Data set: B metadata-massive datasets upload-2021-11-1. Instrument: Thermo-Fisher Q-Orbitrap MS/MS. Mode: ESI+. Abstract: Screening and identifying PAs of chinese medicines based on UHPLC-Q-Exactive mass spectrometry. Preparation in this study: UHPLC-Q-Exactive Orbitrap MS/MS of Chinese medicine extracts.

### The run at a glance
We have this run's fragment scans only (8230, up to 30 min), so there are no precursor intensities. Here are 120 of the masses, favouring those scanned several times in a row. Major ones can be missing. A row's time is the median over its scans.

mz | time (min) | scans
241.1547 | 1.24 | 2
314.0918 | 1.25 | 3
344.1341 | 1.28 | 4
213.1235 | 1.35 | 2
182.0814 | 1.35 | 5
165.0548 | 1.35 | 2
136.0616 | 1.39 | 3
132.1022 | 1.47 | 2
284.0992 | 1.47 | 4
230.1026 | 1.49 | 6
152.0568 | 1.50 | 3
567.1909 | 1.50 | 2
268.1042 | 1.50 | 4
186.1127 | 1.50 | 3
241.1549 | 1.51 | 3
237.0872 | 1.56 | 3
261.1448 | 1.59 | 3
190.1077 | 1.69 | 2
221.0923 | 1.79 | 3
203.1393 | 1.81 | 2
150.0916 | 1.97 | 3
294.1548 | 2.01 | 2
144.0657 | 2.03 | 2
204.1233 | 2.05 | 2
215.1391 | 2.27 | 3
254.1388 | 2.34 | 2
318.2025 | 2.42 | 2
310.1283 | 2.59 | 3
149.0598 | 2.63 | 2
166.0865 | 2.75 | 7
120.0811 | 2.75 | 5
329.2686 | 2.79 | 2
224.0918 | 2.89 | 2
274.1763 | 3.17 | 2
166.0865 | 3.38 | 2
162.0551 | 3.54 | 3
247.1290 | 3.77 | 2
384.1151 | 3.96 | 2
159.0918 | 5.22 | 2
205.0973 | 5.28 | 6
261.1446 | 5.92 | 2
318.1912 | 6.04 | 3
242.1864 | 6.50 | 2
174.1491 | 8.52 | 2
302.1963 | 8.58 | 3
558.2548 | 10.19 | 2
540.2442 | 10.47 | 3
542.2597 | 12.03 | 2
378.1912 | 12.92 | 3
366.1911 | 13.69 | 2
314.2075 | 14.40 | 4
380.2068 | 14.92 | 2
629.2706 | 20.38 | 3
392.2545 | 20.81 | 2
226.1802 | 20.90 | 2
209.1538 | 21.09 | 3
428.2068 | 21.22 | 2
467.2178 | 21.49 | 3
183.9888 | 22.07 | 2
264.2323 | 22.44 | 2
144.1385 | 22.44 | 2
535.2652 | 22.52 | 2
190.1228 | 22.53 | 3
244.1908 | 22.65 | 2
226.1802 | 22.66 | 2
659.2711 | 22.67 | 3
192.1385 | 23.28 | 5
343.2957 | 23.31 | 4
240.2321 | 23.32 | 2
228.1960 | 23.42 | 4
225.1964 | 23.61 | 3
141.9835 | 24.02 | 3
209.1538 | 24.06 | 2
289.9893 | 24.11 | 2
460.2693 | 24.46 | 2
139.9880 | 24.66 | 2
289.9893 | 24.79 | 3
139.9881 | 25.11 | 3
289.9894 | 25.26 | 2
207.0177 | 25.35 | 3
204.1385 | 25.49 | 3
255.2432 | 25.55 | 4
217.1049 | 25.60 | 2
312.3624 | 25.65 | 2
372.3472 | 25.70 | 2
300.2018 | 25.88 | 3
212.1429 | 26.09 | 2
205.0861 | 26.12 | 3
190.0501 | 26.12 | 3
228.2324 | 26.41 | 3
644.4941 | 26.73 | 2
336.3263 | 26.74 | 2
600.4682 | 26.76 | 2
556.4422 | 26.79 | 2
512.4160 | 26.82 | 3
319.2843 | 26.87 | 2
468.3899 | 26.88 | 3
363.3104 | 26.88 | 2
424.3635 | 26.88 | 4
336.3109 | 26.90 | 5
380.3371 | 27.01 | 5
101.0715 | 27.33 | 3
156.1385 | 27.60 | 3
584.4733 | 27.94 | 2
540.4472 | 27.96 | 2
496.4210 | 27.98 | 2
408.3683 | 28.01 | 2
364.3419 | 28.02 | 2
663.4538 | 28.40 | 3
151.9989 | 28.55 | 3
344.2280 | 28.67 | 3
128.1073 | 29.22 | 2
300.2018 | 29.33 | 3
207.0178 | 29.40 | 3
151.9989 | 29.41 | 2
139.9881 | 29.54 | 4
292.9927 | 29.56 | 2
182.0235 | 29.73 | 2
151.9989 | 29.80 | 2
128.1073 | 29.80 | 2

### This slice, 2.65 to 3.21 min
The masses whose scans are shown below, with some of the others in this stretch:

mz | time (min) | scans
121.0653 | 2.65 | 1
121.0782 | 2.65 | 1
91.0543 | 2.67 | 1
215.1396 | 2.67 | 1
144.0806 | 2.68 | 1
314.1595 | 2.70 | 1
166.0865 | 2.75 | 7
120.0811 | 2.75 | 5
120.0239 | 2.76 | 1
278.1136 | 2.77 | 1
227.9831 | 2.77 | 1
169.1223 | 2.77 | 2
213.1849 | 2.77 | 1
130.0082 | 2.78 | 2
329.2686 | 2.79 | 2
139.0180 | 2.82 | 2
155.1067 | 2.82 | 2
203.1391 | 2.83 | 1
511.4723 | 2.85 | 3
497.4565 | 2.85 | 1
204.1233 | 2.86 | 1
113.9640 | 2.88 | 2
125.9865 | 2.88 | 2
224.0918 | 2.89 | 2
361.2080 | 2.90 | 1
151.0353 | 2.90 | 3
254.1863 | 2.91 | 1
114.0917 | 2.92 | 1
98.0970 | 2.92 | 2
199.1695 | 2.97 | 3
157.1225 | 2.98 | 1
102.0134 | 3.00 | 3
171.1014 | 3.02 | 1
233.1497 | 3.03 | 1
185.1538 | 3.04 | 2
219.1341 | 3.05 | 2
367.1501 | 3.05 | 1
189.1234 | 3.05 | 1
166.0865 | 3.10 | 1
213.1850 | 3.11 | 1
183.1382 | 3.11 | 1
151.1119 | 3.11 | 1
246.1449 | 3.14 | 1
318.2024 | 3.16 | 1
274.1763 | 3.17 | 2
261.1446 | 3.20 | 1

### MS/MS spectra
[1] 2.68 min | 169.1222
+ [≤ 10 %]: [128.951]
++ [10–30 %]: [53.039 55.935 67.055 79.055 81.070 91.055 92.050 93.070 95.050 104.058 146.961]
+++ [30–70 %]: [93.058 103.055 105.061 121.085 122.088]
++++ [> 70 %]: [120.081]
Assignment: Low-mass fragments fit 95.050 C6H7O+, 93.070 C7H9+, 81.070 C6H9+. No formula scored well. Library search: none.

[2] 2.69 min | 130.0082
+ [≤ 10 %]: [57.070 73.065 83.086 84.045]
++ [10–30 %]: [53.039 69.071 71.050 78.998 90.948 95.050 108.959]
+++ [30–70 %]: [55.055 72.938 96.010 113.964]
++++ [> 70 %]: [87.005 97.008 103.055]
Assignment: No formula scored well. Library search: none.

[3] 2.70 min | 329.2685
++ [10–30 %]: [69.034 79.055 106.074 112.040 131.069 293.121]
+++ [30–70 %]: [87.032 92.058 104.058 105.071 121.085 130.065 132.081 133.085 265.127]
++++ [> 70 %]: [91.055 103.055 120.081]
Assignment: Low-mass fragments fit 132.081 C9H10N+, 130.065 C9H8N+, 120.081 C8H10N+, 112.040 C5H6NO2+, 105.071 C8H9+, 103.055 C8H7+, 91.055 C7H7+, 79.055 C6H7+. Possible markers: 130.065 (indole methylene), 120.081 (phenylalanine immonium), 91.055 (benzyl or tropylium). No formula scored well. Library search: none.

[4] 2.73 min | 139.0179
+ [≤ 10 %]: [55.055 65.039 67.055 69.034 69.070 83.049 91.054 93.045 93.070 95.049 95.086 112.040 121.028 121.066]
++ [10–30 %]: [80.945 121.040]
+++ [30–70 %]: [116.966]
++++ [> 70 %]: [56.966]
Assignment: Low-mass fragments fit 65.039 C5H5+, 55.055 C4H7+. No formula scored well. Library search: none.

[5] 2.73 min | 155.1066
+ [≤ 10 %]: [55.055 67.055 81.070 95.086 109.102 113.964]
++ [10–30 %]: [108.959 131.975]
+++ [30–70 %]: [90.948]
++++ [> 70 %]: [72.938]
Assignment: Likely formula C9H14O2 ([M+H]+, ion C9H15O2+). Some main peaks are unassigned, so the spectrum may be mixed.

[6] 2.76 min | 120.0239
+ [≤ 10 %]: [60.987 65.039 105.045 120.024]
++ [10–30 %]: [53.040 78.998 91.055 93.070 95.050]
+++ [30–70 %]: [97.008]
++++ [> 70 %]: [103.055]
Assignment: No formula scored well. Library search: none.

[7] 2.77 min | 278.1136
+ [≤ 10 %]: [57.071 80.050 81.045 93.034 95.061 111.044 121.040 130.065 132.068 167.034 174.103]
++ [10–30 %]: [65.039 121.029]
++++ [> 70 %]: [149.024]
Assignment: Likely formula C13H15N3O4 ([M+H]+, ion C13H16N3O4+). (p = 0.91). Likely class: Benzene and substituted derivatives.
Peak formulas, by exact mass: 174.103 = C10H12N3+; 149.024 = C8H5O3+; 121.040 = C6H5N2O+; 121.029 = C7H5O2+; 111.044 = C6H7O2+; 95.061 = C5H7N2+; 93.034 = C6H5O+; 81.045 = C4H5N2+; 80.050 = C5H6N+; 65.039 = C5H5+; 57.071 = C4H9+

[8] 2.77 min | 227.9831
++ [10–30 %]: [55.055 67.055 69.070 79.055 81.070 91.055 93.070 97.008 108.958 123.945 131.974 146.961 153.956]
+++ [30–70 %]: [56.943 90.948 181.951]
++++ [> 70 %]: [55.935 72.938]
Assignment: Likely inorganic or metal-containing ion. (p = 0.80)

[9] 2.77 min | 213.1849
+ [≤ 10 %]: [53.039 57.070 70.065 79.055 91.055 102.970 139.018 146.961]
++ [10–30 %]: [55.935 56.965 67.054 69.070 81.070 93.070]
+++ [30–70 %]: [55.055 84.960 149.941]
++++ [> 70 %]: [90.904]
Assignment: Likely formula C13H24O2 ([M+H]+, ion C13H25O2+). Some main peaks are unassigned, so the spectrum may be mixed.

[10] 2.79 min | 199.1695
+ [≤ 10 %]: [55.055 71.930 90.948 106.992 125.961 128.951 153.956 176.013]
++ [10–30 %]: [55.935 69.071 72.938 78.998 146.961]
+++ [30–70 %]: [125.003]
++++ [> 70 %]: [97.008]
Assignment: Ion formula probably C12H23O2+. This spectrum alone may not be enough to confirm it. Some main peaks are unassigned, so the spectrum may be mixed.

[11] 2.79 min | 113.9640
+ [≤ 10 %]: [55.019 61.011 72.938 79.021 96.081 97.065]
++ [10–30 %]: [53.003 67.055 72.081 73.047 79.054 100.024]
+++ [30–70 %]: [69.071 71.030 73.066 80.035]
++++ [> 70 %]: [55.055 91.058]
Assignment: No formula scored well. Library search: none.

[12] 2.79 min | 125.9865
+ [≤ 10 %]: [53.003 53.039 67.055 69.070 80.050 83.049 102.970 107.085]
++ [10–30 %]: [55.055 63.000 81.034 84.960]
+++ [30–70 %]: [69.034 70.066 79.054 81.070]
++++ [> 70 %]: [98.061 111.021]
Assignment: No formula scored well. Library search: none.

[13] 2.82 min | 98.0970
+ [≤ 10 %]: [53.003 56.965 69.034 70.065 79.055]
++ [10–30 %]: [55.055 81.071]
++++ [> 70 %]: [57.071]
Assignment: Composition C6H12N+; not identified further. (p = 0.91).
Peak formulas, by exact mass: 81.071 = C6H9+ (NH3 lost); 70.065 = C4H8N+ (C2H4 lost); 57.071 = C4H9+ (C2H3N lost); 55.055 = C4H7+ (C2H5N lost)

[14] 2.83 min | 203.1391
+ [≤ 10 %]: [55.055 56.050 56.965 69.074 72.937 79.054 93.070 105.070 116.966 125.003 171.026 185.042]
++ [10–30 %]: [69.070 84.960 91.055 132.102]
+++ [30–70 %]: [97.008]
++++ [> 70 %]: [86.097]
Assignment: Likely formula C9H18N2O3 ([M+H]+, ion C9H19N2O3+). (p = 0.84). Likely class: Carboxylic acids and derivatives.
Possible structures for C9H18N2O3 [M+H]+ (probability): Leu-ala, CC(C)CC(N)C(=O)NC(C)C(=O)O, p=0.13; Ala-Ile, CCC(C)C(NC(=O)C(C)N)C(=O)O, p=0.07; H-Beta-Ala-Leu-OH, CC(C)CC(NC(=O)CCN)C(=O)O, p=0.05; Ala-Leu, CC(C)CC(NC(=O)C(C)N)C(=O)O, p=0.03; not listed, p=0.72
Peak formulas, by exact mass: 132.102 = C6H14NO2+ (C3H5NO lost); 105.070 = C8H9+; 93.070 = C7H9+; 91.055 = C7H7+; 86.097 = C5H12N+; 79.054 = C6H7+; 69.070 = C5H9+; 56.050 = C3H6N+; 55.055 = C4H7+

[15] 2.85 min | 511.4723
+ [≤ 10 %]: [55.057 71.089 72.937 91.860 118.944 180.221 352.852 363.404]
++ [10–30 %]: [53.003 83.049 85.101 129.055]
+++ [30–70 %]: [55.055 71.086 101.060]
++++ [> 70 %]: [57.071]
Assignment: Ion formula probably C32H63O4+. (p = 0.75). Likely class: Fatty Acyls.
Peak formulas, by exact mass: 129.055 = C6H9O3+; 101.060 = C5H9O2+; 85.101 = C6H13+; 83.049 = C5H7O+; 71.086 = C5H11+; 57.071 = C4H9+; 55.055 = C4H7+; 53.003 = C3HO+

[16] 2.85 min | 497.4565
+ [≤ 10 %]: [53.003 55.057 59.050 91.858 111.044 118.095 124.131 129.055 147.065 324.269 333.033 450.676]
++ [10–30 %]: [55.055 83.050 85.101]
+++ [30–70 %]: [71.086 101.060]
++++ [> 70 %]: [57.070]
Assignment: Ion formula probably C31H61O4+. (p = 0.81). Likely class: Fatty Acyls.
Peak formulas, by exact mass: 147.065 = C6H11O4+; 129.055 = C6H9O3+; 111.044 = C6H7O2+; 101.060 = C5H9O2+; 85.101 = C6H13+; 83.050 = C5H7O+; 71.086 = C5H11+; 59.050 = C3H7O+; 57.070 = C4H9+; 55.055 = C4H7+; 53.003 = C3HO+

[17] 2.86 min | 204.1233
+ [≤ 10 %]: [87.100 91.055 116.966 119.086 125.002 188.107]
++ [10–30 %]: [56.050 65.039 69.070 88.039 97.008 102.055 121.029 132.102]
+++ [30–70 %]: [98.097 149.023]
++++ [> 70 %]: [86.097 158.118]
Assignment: Composition C9H18NO4+; not identified further. (p = 1.00). Likely class: Carboxylic acids and derivatives.
Peak formulas, by exact mass: 158.118 = C8H16NO2+ (CH2O2 lost); 132.102 = C6H14NO2+ (C3H4O2 lost); 102.055 = C4H8NO2+; 98.097 = C6H12N+; 91.055 = C7H7+; 88.039 = C3H6NO2+; 86.097 = C5H12N+; 69.070 = C5H9+; 65.039 = C5H5+; 56.050 = C3H6N+

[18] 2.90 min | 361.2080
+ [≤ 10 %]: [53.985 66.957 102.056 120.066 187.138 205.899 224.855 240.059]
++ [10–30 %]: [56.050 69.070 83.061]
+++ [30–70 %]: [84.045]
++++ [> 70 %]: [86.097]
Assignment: Low-mass fragments fit 120.066 C4H10NO3+, 102.056 C4H8NO2+, 86.097 C5H12N+, 83.061 C4H7N2+, 69.070 C5H9+, 56.050 C3H6N+. Possible markers: 86.097 (leucine or isoleucine immonium). No formula scored well. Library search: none.

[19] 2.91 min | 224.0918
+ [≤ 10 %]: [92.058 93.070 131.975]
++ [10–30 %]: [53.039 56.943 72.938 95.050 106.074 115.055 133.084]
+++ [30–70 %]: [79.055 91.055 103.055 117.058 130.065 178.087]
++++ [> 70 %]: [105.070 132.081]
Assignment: Likely formula C11H13NO4 ([M+H]+, ion C11H14NO4+). (p = 0.96). Likely class: Carboxylic acids and derivatives.
Peak formulas, by exact mass: 178.087 = C10H12NO2+ (CH2O2 lost); 132.081 = C9H10N+ (C2H4O4 lost); 130.065 = C9H8N+ (C2H6O4 lost); 117.058 = C8H7N+•; 115.055 = C9H7+; 105.070 = C8H9+; 103.055 = C8H7+; 95.050 = C6H7O+; 93.070 = C7H9+; 91.055 = C7H7+; 79.055 = C6H7+; 53.039 = C4H5+

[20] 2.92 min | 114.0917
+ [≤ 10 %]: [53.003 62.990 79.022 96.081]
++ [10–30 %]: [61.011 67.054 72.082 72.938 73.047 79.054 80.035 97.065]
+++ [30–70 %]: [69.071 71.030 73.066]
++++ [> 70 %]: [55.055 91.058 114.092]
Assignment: Composition C6H12NO+; not identified further. (p = 0.99).
Peak formulas, by exact mass: 114.092 = C6H12NO+ (precursor); 97.065 = C6H9O+ (NH3 lost); 96.081 = C6H10N+ (H2O lost); 79.054 = C6H7+ (H2O + NH3 lost); 73.066 = C4H9O+ (C2H3N lost); 72.082 = C4H10N+ (C2H2O lost); 69.071 = C5H9+ (CH3NO lost); 67.054 = C5H7+ (CH5NO lost); 55.055 = C4H7+ (C2H5NO lost); 53.003 = C3HO+

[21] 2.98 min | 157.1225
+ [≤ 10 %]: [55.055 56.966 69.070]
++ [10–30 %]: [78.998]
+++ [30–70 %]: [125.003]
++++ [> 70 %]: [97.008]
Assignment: Ion formula probably C9H17O2+. Some main peaks are unassigned, so the spectrum may be mixed.

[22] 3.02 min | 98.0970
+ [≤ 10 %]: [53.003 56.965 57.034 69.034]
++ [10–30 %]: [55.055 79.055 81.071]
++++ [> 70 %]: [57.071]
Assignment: Composition C6H12N+; not identified further. (p = 0.91).
Peak formulas, by exact mass: 81.071 = C6H9+ (NH3 lost); 57.071 = C4H9+ (C2H3N lost); 55.055 = C4H7+ (C2H5N lost)

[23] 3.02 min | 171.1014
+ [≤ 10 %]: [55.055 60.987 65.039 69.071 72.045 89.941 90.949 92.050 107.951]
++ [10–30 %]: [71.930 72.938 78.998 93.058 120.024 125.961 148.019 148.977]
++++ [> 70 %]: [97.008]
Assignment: Ion formula probably C9H15O3+. This spectrum alone may not be enough to confirm it. Some main peaks are unassigned, so the spectrum may be mixed.

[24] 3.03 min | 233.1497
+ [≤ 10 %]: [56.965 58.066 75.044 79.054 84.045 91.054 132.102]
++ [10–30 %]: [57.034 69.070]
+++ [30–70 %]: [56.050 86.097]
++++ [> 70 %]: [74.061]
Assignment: Likely formula C10H20N2O4 ([M+H]+, ion C10H21N2O4+). (p = 0.96). Likely class: Carboxylic acids and derivatives.
Peak formulas, by exact mass: 132.102 = C6H14NO2+; 91.054 = C7H7+; 86.097 = C5H12N+; 75.044 = C3H7O2+; 74.061 = C3H8NO+; 69.070 = C5H9+; 58.066 = C3H8N+; 57.034 = C3H5O+; 56.050 = C3H6N+

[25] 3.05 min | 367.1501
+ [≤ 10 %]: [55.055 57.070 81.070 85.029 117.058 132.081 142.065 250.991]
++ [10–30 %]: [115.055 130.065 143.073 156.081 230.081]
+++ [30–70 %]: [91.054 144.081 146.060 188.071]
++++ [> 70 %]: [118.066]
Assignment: Tentatively 1-beta-D-Glucopyranosyl-L-tryptophan, NC(Cc1cn(C2OC(CO)C(O)C(O)C2O)c2ccccc12)C(=O)O or a related isomer (C17H22N2O7, [M+H]+). (p = 0.66).
Possible structures for C17H22N2O7 [M+H]+ (probability): 1-beta-D-Glucopyranosyl-L-tryptophan, NC(Cc1cn(C2OC(CO)C(O)C(O)C2O)c2ccccc12)C(=O)O, p=0.12; Tryptophan 2-C-mannoside, NC(Cc1c(C2OC(CO)C(O)C(O)C2O)[nH]c2ccccc12)C(=O)O, p=0.07; NC(Cc1c[nH]c2ccccc12)C(=O)OC1C(O)OC(CO)C(O)C1O, p=0.03; not listed, p=0.78
Peak formulas, by exact mass: 230.081 = C13H12NO3+; 188.071 = C11H10NO2+; 156.081 = C11H10N+; 146.060 = C9H8NO+; 144.081 = C10H10N+; 143.073 = C10H9N+•; 142.065 = C10H8N+; 132.081 = C9H10N+; 130.065 = C9H8N+; 118.066 = C8H8N+; 115.055 = C9H7+; 91.054 = C7H7+; 85.029 = C4H5O2+; 81.070 = C6H9+; 57.070 = C4H9+; 55.055 = C4H7+

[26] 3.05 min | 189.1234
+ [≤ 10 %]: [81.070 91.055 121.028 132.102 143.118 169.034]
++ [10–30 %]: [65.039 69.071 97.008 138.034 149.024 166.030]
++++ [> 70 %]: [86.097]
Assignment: Likely formula C8H16N2O3 ([M+H]+, ion C8H17N2O3+). (p = 0.99). Likely class: Carboxylic acids and derivatives.
Possible structures for C8H16N2O3 [M+H]+ (probability): Gly-Ile, CCC(C)C(NC(=O)CN)C(=O)O, p=0.25; not listed, p=0.75
Peak formulas, by exact mass: 132.102 = C6H14NO2+ (C2H3NO lost); 91.055 = C7H7+; 86.097 = C5H12N+; 69.071 = C5H9+; 65.039 = C5H5+

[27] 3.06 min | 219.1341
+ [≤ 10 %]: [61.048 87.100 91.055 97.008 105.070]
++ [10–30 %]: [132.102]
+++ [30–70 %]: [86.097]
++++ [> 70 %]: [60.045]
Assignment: Tentatively Serylleucine, CC(C)CC(NC(=O)C(N)CO)C(=O)O or a related isomer (C9H18N2O4, [M+H]+). (p = 0.63). Likely class: Carboxylic acids and derivatives.
Peak formulas, by exact mass: 132.102 = C6H14NO2+ (C3H5NO2 lost); 86.097 = C5H12N+; 60.045 = C2H6NO+

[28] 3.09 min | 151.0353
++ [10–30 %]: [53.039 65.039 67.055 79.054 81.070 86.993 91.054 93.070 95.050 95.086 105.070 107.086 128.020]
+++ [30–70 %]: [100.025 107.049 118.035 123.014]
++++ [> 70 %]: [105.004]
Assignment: Low-mass fragments fit 95.050 C6H7O+, 79.054 C6H7+, 67.055 C5H7+, 65.039 C5H5+, 53.039 C4H5+. No formula scored well. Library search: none.

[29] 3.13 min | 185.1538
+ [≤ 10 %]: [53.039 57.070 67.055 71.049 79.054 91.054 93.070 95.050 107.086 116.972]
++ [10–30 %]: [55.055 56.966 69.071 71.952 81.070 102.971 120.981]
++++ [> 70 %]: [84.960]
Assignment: Likely formula C11H20O2 ([M+H]+, ion C11H21O2+). Some main peaks are unassigned, so the spectrum may be mixed.

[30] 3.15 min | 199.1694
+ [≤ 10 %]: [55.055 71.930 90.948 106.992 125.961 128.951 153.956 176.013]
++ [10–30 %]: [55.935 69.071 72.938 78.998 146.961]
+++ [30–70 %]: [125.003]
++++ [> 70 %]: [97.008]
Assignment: Ion formula probably C12H23O2+. This spectrum alone may not be enough to confirm it. Some main peaks are unassigned, so the spectrum may be mixed.

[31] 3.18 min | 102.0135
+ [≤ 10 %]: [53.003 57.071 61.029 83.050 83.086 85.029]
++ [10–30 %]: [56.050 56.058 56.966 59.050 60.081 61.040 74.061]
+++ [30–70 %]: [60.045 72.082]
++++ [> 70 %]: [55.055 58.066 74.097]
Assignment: No formula scored well. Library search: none.

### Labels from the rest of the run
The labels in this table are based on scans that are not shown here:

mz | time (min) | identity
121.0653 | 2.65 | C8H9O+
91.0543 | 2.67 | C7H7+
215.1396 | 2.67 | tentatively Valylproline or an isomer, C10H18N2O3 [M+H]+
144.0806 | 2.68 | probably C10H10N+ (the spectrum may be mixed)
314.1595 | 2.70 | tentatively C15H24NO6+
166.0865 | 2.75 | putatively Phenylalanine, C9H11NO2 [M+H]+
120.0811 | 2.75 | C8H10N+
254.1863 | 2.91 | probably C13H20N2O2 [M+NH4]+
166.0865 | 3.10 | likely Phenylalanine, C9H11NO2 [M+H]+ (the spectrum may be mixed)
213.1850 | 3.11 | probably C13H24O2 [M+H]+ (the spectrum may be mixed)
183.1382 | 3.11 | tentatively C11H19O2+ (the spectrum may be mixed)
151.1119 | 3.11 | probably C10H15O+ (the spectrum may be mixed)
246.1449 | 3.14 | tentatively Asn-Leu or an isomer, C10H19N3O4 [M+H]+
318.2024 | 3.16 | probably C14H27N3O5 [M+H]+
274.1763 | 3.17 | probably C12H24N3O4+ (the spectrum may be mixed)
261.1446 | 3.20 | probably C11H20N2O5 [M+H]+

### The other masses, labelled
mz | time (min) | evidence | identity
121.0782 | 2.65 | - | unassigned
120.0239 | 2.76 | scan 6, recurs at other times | unassigned (perhaps background, or a peak's tail)
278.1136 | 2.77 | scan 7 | probably C13H15N3O4 [M+H]+
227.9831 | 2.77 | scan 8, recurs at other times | probably an inorganic or metal-containing ion (perhaps background, or a peak's tail)
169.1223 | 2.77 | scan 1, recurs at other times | unassigned (perhaps background, or a peak's tail)
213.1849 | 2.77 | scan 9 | probably C13H24O2 [M+H]+ (the spectrum may be mixed)
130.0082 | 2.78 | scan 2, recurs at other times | unassigned (perhaps background, or a peak's tail)
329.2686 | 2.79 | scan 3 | unassigned
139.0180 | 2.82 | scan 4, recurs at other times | unassigned (perhaps background, or a peak's tail)
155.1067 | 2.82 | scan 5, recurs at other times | probably C9H14O2 [M+H]+ (the spectrum may be mixed) (perhaps background, or a peak's tail)
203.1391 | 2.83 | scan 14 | probably C9H18N2O3 [M+H]+
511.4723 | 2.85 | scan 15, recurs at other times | tentatively C32H63O4+ (perhaps background, or a peak's tail)
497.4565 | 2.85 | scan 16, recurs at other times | tentatively C31H61O4+ (perhaps background, or a peak's tail)
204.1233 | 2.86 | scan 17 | C9H18NO4+
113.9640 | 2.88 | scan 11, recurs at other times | unassigned (perhaps background, or a peak's tail)
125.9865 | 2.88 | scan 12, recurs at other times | unassigned (perhaps background, or a peak's tail)
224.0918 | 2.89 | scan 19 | probably C11H13NO4 [M+H]+
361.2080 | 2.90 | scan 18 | unassigned
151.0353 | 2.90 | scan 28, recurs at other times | unassigned (perhaps background, or a peak's tail)
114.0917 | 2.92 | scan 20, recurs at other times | C6H12NO+ (perhaps background, or a peak's tail)
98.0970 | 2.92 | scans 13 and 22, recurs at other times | C6H12N+ (perhaps background, or a peak's tail)
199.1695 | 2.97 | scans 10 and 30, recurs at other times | tentatively C12H23O2+ (the spectrum may be mixed) (perhaps background, or a peak's tail)
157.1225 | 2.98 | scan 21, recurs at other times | tentatively C9H17O2+ (the spectrum may be mixed) (perhaps background, or a peak's tail)
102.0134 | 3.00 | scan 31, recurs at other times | unassigned (perhaps background, or a peak's tail)
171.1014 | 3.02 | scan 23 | tentatively C9H15O3+ (the spectrum may be mixed)
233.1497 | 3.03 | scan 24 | probably C10H20N2O4 [M+H]+
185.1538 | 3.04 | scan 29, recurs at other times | probably C11H20O2 [M+H]+ (the spectrum may be mixed) (perhaps background, or a peak's tail)
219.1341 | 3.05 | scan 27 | tentatively Serylleucine or an isomer, C9H18N2O4 [M+H]+
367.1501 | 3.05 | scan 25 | tentatively 1-beta-D-Glucopyranosyl-L-tryptophan or an isomer, C17H22N2O7 [M+H]+
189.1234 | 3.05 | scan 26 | probably C8H16N2O3 [M+H]+